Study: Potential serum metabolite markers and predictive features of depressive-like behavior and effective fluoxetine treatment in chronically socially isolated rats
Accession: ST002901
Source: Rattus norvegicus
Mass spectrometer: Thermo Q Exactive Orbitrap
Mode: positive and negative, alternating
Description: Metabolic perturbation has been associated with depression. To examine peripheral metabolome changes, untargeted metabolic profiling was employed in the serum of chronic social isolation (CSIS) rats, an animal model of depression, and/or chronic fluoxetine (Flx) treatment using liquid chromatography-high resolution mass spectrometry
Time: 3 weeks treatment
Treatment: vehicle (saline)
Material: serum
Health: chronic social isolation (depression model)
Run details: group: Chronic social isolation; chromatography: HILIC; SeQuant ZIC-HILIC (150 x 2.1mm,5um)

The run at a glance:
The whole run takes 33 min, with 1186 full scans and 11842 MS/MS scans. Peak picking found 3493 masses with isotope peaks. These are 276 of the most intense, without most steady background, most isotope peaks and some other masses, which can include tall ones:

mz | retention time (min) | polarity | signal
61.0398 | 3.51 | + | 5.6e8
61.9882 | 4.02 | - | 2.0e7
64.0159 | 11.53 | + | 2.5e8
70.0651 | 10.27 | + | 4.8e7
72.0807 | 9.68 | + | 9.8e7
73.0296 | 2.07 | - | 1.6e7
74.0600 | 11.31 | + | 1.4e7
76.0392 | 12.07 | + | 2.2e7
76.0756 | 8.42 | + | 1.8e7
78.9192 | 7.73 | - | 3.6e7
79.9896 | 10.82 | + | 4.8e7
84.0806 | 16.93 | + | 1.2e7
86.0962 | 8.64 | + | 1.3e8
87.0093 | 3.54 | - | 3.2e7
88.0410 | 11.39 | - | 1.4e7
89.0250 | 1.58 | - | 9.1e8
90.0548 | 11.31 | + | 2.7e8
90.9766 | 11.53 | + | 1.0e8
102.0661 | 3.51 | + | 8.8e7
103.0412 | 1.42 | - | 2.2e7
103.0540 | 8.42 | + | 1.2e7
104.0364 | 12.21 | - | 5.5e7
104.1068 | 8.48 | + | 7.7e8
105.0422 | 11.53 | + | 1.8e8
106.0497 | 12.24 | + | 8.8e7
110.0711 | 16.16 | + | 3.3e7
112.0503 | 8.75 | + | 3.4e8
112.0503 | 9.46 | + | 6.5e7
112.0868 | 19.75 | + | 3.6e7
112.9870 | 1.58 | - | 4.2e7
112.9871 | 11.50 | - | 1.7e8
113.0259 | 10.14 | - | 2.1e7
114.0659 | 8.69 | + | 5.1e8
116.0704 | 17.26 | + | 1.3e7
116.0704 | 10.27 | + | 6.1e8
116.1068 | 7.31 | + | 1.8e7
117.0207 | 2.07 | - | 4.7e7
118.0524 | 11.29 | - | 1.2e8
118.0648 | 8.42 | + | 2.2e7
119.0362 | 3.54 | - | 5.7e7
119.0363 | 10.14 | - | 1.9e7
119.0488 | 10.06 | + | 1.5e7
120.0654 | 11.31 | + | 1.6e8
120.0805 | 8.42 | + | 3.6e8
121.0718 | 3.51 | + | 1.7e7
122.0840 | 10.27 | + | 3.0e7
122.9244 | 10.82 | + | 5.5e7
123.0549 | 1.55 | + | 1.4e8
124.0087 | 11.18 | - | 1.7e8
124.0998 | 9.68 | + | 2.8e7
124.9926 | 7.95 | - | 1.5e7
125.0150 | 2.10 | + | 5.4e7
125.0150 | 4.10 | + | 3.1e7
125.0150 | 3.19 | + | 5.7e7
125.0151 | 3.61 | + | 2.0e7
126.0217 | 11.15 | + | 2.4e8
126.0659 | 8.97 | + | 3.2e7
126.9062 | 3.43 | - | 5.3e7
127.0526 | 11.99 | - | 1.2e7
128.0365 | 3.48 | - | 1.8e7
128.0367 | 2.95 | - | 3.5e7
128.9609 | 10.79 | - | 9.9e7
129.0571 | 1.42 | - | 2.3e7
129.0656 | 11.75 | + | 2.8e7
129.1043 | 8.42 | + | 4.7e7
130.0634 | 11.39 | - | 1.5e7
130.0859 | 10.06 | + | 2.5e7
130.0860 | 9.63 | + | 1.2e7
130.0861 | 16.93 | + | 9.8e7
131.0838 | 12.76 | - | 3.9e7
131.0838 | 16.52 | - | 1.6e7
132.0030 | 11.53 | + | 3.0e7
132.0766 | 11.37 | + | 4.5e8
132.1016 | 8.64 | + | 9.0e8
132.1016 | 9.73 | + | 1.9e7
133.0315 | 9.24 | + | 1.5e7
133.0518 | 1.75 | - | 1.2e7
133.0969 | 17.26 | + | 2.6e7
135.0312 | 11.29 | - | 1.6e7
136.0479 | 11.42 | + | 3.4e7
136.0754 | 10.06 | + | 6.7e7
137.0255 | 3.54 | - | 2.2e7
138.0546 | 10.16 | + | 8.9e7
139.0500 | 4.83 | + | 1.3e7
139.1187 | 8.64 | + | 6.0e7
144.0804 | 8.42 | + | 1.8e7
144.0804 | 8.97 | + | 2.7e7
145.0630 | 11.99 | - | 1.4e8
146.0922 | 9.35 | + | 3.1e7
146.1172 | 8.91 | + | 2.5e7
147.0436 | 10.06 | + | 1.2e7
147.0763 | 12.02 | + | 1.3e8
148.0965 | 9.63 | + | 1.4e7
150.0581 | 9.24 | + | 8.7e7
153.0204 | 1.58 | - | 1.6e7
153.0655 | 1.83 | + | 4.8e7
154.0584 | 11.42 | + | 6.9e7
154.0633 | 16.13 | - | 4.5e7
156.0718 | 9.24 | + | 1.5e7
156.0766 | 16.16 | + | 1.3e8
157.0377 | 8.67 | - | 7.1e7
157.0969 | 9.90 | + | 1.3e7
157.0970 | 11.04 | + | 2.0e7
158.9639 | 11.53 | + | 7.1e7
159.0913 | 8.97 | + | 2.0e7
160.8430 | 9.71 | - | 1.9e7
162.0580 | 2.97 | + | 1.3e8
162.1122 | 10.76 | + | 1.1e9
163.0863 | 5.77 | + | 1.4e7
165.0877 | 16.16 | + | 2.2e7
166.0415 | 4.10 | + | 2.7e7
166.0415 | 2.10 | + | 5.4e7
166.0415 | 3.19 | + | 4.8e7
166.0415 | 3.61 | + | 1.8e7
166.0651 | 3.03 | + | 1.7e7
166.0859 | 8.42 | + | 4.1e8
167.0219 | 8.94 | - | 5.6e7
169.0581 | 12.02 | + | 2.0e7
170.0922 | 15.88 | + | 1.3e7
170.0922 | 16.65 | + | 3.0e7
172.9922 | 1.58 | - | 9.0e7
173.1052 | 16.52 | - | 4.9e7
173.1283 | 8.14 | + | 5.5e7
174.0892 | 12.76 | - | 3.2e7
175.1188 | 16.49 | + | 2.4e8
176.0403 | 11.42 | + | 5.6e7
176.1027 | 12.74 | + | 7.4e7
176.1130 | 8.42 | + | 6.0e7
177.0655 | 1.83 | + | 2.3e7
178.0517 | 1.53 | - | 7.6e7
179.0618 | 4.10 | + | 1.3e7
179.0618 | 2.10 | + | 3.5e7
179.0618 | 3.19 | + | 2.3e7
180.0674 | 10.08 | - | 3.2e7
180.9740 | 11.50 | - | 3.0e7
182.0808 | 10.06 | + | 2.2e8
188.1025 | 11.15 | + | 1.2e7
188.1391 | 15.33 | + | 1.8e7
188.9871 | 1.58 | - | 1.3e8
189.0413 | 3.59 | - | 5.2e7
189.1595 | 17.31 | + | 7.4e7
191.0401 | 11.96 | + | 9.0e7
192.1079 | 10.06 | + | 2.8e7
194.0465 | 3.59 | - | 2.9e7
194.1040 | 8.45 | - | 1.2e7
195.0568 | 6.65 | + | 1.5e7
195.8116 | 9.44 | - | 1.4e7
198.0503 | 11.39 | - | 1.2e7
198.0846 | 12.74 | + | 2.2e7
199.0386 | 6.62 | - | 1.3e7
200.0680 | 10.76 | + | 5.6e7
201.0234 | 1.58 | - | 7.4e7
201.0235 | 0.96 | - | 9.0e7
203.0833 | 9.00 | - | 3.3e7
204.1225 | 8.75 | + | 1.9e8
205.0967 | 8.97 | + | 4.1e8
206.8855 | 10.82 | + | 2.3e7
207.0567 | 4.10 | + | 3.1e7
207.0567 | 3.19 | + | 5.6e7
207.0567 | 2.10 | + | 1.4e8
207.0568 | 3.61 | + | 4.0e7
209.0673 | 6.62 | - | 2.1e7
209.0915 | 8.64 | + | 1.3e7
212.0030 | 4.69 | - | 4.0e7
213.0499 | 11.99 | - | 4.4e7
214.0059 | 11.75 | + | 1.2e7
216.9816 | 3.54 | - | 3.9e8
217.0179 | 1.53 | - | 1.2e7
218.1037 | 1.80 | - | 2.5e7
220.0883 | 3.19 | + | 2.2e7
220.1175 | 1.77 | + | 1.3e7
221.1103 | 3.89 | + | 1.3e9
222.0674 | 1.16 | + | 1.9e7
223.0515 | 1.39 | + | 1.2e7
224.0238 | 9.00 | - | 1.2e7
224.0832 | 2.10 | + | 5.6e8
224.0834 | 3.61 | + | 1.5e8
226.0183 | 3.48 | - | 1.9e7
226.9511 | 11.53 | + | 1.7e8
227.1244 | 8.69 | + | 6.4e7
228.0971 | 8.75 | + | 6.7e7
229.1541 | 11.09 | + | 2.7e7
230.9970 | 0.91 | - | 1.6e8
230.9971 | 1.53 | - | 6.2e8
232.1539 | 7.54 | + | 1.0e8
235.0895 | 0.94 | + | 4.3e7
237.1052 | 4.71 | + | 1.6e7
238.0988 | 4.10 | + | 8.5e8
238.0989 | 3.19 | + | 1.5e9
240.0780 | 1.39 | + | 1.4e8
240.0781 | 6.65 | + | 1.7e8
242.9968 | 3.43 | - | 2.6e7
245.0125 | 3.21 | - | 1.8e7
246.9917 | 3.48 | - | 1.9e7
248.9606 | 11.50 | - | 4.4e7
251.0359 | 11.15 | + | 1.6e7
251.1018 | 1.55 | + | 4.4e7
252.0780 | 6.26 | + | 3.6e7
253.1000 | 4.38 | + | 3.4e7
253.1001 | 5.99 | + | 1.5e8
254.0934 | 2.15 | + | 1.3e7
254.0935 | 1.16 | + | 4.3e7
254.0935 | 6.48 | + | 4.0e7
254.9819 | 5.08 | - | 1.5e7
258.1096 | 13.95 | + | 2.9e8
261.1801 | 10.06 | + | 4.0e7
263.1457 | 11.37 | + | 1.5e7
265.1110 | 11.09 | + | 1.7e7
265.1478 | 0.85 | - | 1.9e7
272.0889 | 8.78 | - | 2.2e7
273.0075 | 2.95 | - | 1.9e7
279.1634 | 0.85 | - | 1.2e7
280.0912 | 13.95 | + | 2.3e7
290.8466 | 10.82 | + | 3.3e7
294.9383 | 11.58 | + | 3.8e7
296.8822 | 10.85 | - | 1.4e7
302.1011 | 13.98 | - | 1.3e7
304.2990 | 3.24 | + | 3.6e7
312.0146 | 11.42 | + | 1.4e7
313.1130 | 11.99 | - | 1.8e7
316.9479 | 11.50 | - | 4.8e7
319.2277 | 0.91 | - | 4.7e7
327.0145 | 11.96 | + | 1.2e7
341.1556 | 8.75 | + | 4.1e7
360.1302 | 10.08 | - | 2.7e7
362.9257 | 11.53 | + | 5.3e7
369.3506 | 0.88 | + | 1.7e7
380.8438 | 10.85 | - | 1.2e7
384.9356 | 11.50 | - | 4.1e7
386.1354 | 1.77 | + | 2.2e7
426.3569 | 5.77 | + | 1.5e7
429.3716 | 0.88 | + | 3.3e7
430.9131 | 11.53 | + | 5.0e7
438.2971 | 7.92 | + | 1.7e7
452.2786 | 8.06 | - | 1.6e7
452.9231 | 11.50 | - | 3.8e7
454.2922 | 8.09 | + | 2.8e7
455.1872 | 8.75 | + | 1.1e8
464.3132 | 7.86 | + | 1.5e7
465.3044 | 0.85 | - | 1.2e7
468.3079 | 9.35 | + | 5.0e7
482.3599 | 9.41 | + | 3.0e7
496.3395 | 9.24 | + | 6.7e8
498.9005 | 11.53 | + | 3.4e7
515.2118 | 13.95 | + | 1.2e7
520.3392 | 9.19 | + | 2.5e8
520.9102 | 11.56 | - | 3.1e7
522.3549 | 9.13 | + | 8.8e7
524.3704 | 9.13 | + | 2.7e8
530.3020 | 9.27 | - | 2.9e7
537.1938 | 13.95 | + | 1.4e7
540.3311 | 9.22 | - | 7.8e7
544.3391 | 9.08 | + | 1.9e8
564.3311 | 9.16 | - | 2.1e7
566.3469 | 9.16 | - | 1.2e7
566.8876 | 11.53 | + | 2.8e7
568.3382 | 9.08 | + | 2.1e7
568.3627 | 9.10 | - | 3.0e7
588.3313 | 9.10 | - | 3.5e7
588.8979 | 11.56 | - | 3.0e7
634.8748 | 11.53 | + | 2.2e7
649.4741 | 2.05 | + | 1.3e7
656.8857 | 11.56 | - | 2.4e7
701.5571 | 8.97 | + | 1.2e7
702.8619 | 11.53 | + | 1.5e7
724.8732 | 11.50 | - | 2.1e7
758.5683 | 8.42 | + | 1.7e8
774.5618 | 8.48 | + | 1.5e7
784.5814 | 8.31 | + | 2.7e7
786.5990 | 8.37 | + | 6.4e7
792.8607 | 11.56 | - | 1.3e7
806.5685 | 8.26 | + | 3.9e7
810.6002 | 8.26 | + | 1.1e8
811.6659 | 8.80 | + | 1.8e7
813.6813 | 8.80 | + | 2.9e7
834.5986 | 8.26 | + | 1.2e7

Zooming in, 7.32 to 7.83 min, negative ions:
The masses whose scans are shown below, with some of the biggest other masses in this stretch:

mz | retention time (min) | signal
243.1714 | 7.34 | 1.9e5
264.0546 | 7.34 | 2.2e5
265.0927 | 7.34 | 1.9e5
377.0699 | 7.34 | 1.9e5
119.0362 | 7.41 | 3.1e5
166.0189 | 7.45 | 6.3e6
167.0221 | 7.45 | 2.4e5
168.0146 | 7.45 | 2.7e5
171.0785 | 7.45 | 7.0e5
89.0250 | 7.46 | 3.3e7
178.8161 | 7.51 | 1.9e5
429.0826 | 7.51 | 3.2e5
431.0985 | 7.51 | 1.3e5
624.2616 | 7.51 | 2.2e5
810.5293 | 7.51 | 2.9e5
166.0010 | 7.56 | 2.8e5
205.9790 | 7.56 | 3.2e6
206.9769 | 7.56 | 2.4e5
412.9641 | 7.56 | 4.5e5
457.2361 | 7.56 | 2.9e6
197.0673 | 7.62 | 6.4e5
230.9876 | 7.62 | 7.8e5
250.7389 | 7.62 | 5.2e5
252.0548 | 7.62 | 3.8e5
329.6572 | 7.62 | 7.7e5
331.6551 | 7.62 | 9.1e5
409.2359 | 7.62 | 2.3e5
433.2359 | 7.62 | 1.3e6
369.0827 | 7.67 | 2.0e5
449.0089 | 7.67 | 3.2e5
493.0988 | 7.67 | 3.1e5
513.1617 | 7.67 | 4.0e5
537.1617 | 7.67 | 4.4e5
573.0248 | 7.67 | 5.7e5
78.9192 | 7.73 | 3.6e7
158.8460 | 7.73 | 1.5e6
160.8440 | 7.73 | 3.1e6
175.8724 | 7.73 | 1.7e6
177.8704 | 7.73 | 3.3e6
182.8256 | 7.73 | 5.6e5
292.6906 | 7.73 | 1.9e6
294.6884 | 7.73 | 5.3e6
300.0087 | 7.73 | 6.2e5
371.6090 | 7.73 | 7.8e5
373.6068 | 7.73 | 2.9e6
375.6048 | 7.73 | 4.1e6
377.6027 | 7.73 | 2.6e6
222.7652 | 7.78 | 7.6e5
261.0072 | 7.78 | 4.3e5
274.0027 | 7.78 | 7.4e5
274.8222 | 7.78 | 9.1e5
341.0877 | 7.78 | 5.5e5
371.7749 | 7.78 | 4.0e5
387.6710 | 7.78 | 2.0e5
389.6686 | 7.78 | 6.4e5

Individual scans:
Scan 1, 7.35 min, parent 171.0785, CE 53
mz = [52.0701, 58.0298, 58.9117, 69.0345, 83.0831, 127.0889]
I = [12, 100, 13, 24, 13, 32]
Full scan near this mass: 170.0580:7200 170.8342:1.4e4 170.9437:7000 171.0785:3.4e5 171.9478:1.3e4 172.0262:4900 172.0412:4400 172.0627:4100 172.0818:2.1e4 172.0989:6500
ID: Mass differences fit CO2 to 127.0889.

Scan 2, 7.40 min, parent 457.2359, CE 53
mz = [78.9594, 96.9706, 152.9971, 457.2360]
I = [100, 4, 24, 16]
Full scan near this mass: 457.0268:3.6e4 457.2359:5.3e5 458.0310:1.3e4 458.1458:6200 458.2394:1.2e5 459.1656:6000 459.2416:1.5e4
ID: Ion formula probably C23H38O7P-. This scan alone may not settle the call.
Peak assignments: 78.9594 O3P-; 96.9706 H2O4P-; 152.9971 C3H6O5P-; 457.2360 precursor

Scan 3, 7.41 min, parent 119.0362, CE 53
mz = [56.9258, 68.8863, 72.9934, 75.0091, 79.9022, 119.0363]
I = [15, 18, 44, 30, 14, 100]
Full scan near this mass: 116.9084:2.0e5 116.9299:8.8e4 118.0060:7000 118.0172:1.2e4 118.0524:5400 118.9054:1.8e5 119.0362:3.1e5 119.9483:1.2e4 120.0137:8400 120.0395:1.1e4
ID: Ion formula probably C5H3N4-. Much of the strong signal is not assigned to this ion.

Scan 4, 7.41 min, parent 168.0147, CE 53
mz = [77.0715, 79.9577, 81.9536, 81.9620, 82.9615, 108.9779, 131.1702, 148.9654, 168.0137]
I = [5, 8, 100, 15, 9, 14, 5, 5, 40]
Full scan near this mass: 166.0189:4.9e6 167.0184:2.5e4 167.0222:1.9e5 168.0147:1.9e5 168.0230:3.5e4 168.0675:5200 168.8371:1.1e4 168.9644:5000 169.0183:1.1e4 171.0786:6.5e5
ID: Reads as inorganic or metal-containing ion.

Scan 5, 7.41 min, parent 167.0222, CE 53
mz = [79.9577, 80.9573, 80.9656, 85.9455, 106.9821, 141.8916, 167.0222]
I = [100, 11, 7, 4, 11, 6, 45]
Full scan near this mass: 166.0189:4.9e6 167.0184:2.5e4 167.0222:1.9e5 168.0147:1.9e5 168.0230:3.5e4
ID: Reads as inorganic or metal-containing ion.

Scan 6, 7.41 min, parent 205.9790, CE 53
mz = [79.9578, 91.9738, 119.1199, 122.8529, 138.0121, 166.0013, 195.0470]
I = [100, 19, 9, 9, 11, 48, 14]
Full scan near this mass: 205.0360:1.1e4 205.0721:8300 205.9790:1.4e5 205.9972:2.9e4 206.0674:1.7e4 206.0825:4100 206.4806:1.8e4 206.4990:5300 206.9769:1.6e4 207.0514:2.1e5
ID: Reads as multiply charged ion. This ion alone may not settle the call.

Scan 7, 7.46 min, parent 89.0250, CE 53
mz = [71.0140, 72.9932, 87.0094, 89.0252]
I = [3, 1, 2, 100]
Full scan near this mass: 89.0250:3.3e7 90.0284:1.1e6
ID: Likely formula C3H6O3 ([M-H]-, ion C3H5O3-).
Chance of each structure for C3H6O3 [M-H]-: 0.12 Lactic acid, CC(O)C(=O)O; 0.08 1,1-dihydroxypropan-2-one, CC(=O)C(O)O; 0.06 Dihydroxyacetone, O=C(CO)CO; 0.05 prop-2-ene-1,1,2-triol, C=C(O)C(O)O; 0.04 3,3-dihydroxypropanal, O=CCC(O)O; 0.65 something else
Peak assignments: 71.0140 C3H3O2- (loss of H2O); 72.9932 C2HO3- (loss of CH4); 89.0252 precursor

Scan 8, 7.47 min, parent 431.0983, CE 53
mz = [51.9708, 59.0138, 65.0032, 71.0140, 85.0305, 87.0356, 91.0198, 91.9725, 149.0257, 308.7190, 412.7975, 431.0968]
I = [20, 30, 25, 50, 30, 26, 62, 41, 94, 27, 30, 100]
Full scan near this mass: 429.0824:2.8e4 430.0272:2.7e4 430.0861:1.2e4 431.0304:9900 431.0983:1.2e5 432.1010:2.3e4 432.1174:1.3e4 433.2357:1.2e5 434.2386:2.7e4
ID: Not annotated.

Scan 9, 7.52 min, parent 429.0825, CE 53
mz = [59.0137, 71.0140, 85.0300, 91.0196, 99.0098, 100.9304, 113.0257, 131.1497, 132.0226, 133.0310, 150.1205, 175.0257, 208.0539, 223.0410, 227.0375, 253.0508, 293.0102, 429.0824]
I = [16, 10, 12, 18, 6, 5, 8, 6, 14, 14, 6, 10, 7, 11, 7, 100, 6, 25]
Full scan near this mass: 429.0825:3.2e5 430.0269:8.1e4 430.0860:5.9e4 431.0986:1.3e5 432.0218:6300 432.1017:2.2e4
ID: Tentatively daidzein-7-o-glucuronide, O=C(O)C1OC(Oc2ccc3c(=O)c(-c4ccc(O)cc4)coc3c2)C(O)C(O)C1O or a related isomer (C21H18O10, [M-H]-). Class: Isoflavonoids.
Chance of each structure for C21H18O10 [M-H]-: 0.33 daidzein-7-o-glucuronide, O=C(O)C1OC(Oc2ccc3c(=O)c(-c4ccc(O)cc4)coc3c2)C(O)C(O)C1O; 0.13 Daidzein 4'-O-glucuronide, O=C(O)C1OC(Oc2ccc(-c3coc4cc(O)ccc4c3=O)cc2)C(O)C(O)C1O; 0.54 something else
Peak assignments: 59.0137 C2H3O2-; 71.0140 C3H3O2-; 85.0300 C4H5O2-; 99.0098 C4H3O3-; 113.0257 C5H5O3-; 175.0257 C6H7O6-; 253.0508 C15H9O4-; 429.0824 precursor

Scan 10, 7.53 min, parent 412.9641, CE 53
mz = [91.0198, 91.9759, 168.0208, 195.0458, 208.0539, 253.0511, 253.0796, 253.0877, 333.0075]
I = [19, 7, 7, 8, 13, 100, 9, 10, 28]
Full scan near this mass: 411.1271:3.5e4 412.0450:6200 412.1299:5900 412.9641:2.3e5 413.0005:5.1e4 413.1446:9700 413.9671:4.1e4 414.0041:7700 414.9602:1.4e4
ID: Composition C15H9O10S2-; not identified further. This scan alone may not settle the call. Much of the strong signal is not assigned to this ion.

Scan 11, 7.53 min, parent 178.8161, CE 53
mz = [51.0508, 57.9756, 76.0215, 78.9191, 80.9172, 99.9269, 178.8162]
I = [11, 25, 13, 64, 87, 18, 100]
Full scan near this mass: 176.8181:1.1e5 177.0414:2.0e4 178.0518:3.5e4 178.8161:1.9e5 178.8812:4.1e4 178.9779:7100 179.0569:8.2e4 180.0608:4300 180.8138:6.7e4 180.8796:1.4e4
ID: Reads as inorganic or metal-containing ion.

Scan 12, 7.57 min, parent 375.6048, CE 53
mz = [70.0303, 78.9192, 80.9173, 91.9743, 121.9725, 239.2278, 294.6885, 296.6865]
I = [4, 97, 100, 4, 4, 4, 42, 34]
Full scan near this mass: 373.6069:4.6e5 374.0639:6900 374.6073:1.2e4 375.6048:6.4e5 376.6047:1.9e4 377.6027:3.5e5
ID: Reads as inorganic or metal-containing ion.

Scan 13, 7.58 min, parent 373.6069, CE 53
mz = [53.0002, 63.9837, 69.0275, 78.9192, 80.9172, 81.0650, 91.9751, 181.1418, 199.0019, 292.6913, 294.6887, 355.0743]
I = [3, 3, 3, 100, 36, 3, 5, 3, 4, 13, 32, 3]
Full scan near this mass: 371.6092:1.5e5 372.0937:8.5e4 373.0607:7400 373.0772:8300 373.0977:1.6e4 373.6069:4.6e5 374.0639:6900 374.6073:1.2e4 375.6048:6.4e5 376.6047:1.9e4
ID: Reads as inorganic or metal-containing ion.

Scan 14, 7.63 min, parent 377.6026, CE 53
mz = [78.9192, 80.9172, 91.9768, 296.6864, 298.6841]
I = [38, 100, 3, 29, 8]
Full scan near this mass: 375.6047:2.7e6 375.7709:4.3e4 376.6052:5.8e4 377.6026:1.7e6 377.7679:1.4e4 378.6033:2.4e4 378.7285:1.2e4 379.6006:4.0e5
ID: Reads as inorganic or metal-containing ion.

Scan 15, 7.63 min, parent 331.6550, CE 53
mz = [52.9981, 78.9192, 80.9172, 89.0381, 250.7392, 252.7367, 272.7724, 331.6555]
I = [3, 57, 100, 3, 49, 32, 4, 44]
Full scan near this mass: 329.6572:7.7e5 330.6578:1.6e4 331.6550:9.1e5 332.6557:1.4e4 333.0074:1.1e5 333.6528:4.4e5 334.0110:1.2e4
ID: Reads as inorganic or metal-containing ion.

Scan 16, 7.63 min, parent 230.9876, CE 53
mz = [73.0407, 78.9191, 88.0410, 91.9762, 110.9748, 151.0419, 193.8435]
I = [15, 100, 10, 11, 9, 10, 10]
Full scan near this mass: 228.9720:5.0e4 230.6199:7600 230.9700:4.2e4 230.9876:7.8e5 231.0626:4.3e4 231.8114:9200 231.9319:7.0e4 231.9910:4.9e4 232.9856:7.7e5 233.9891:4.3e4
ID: Candidate ion formulas, none certain: C6H8BrN4O- 0.09.

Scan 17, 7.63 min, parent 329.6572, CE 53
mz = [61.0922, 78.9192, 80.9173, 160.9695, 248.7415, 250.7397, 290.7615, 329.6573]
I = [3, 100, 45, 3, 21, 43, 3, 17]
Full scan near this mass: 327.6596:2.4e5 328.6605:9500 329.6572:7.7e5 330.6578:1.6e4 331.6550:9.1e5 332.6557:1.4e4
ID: Reads as inorganic or metal-containing ion.

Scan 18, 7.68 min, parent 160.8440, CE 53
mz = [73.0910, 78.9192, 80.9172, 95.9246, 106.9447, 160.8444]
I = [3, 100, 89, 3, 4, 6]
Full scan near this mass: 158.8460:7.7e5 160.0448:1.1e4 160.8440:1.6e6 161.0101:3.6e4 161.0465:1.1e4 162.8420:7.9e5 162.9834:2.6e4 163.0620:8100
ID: Reads as inorganic or metal-containing ion.

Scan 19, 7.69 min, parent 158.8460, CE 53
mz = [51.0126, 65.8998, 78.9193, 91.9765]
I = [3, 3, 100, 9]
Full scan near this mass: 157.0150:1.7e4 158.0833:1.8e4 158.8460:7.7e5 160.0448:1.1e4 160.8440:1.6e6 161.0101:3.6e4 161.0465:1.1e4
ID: Reads as inorganic or metal-containing ion.

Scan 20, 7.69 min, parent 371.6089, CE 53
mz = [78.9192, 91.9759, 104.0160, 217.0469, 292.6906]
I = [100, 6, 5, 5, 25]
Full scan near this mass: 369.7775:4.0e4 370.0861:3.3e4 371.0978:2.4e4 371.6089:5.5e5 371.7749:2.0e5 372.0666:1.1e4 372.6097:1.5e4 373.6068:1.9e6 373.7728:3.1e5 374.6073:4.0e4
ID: Reads as inorganic or metal-containing ion.

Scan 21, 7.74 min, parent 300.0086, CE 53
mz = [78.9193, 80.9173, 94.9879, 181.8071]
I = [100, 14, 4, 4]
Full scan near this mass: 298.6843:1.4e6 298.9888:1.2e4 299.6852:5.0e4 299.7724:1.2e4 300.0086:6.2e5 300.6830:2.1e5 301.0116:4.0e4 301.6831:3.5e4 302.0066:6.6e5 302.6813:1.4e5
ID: Ion formula probably C8H15BrNO6-.
Chance of each structure for C8H16BrNO6 [M-H]-: 0.11 O=C(CBr)NCC(O)C(O)C(O)C(O)CO; 0.89 something else
Peak assignments: 78.9193 Br-

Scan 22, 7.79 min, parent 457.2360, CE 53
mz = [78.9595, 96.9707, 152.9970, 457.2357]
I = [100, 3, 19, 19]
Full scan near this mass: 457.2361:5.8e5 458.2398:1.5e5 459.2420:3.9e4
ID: A weak lead: LPA 20:4, C23H39O7P, [M-H]-. This scan alone may not settle the call.
Peak assignments: 78.9595 O3P-; 152.9970 C3H6O5P-; 457.2357 precursor

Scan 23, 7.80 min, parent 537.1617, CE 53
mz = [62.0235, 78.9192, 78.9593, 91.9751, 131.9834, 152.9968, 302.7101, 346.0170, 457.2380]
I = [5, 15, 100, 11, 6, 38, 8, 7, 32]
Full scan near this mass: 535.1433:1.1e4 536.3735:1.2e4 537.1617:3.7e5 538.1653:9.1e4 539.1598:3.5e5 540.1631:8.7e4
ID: Candidate ion formulas, none certain: C23H39BrO7P- 0.09.

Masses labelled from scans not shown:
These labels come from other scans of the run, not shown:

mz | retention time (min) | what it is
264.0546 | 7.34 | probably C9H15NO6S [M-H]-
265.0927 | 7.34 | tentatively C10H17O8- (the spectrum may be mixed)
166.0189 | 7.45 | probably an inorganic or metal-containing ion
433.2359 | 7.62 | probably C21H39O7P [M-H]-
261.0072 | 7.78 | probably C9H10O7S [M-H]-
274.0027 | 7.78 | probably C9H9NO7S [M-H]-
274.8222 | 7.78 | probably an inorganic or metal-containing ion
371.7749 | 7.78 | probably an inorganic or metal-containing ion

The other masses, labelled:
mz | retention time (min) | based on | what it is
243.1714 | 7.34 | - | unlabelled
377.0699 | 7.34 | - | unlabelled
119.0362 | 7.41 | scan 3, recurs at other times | tentatively C5H3N4- (the spectrum may be mixed) (perhaps background, or a peak's tail)
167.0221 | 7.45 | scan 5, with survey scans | probably an isotope peak of 166.0189
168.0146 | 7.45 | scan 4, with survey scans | probably an isotope peak of 166.0189
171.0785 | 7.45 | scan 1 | unlabelled
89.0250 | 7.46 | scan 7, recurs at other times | probably C3H6O3 [M-H]- (perhaps background, or a peak's tail)
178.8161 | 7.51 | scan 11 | probably an inorganic or metal-containing ion
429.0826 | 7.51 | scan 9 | tentatively daidzein-7-o-glucuronide or an isomer, C21H18O10 [M-H]-
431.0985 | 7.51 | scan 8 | unlabelled
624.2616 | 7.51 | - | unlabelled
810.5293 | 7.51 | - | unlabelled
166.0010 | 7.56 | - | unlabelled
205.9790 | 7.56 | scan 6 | probably a multiply charged ion
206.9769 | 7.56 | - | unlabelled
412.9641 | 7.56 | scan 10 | probably C15H9O10S2- (the spectrum may be mixed)
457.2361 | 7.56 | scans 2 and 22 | tentatively LPA 20:4, C23H39O7P [M-H]-
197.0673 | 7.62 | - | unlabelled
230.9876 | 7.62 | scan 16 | unlabelled
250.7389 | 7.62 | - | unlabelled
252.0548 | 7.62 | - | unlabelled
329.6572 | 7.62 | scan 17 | probably an inorganic or metal-containing ion
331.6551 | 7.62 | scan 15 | probably an inorganic or metal-containing ion
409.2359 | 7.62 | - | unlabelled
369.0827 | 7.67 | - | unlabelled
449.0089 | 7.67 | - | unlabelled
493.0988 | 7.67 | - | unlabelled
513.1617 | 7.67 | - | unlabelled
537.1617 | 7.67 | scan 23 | unlabelled
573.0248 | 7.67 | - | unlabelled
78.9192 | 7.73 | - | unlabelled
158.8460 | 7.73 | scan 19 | probably an inorganic or metal-containing ion
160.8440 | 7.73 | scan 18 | probably an inorganic or metal-containing ion
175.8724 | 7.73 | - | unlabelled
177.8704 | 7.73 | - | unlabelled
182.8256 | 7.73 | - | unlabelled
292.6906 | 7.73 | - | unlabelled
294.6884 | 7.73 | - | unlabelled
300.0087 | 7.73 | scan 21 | tentatively C8H15BrNO6-
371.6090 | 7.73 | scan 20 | probably an inorganic or metal-containing ion
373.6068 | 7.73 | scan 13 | probably an inorganic or metal-containing ion
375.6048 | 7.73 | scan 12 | probably an inorganic or metal-containing ion
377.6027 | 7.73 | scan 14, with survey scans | probably an isotope peak of 375.6048
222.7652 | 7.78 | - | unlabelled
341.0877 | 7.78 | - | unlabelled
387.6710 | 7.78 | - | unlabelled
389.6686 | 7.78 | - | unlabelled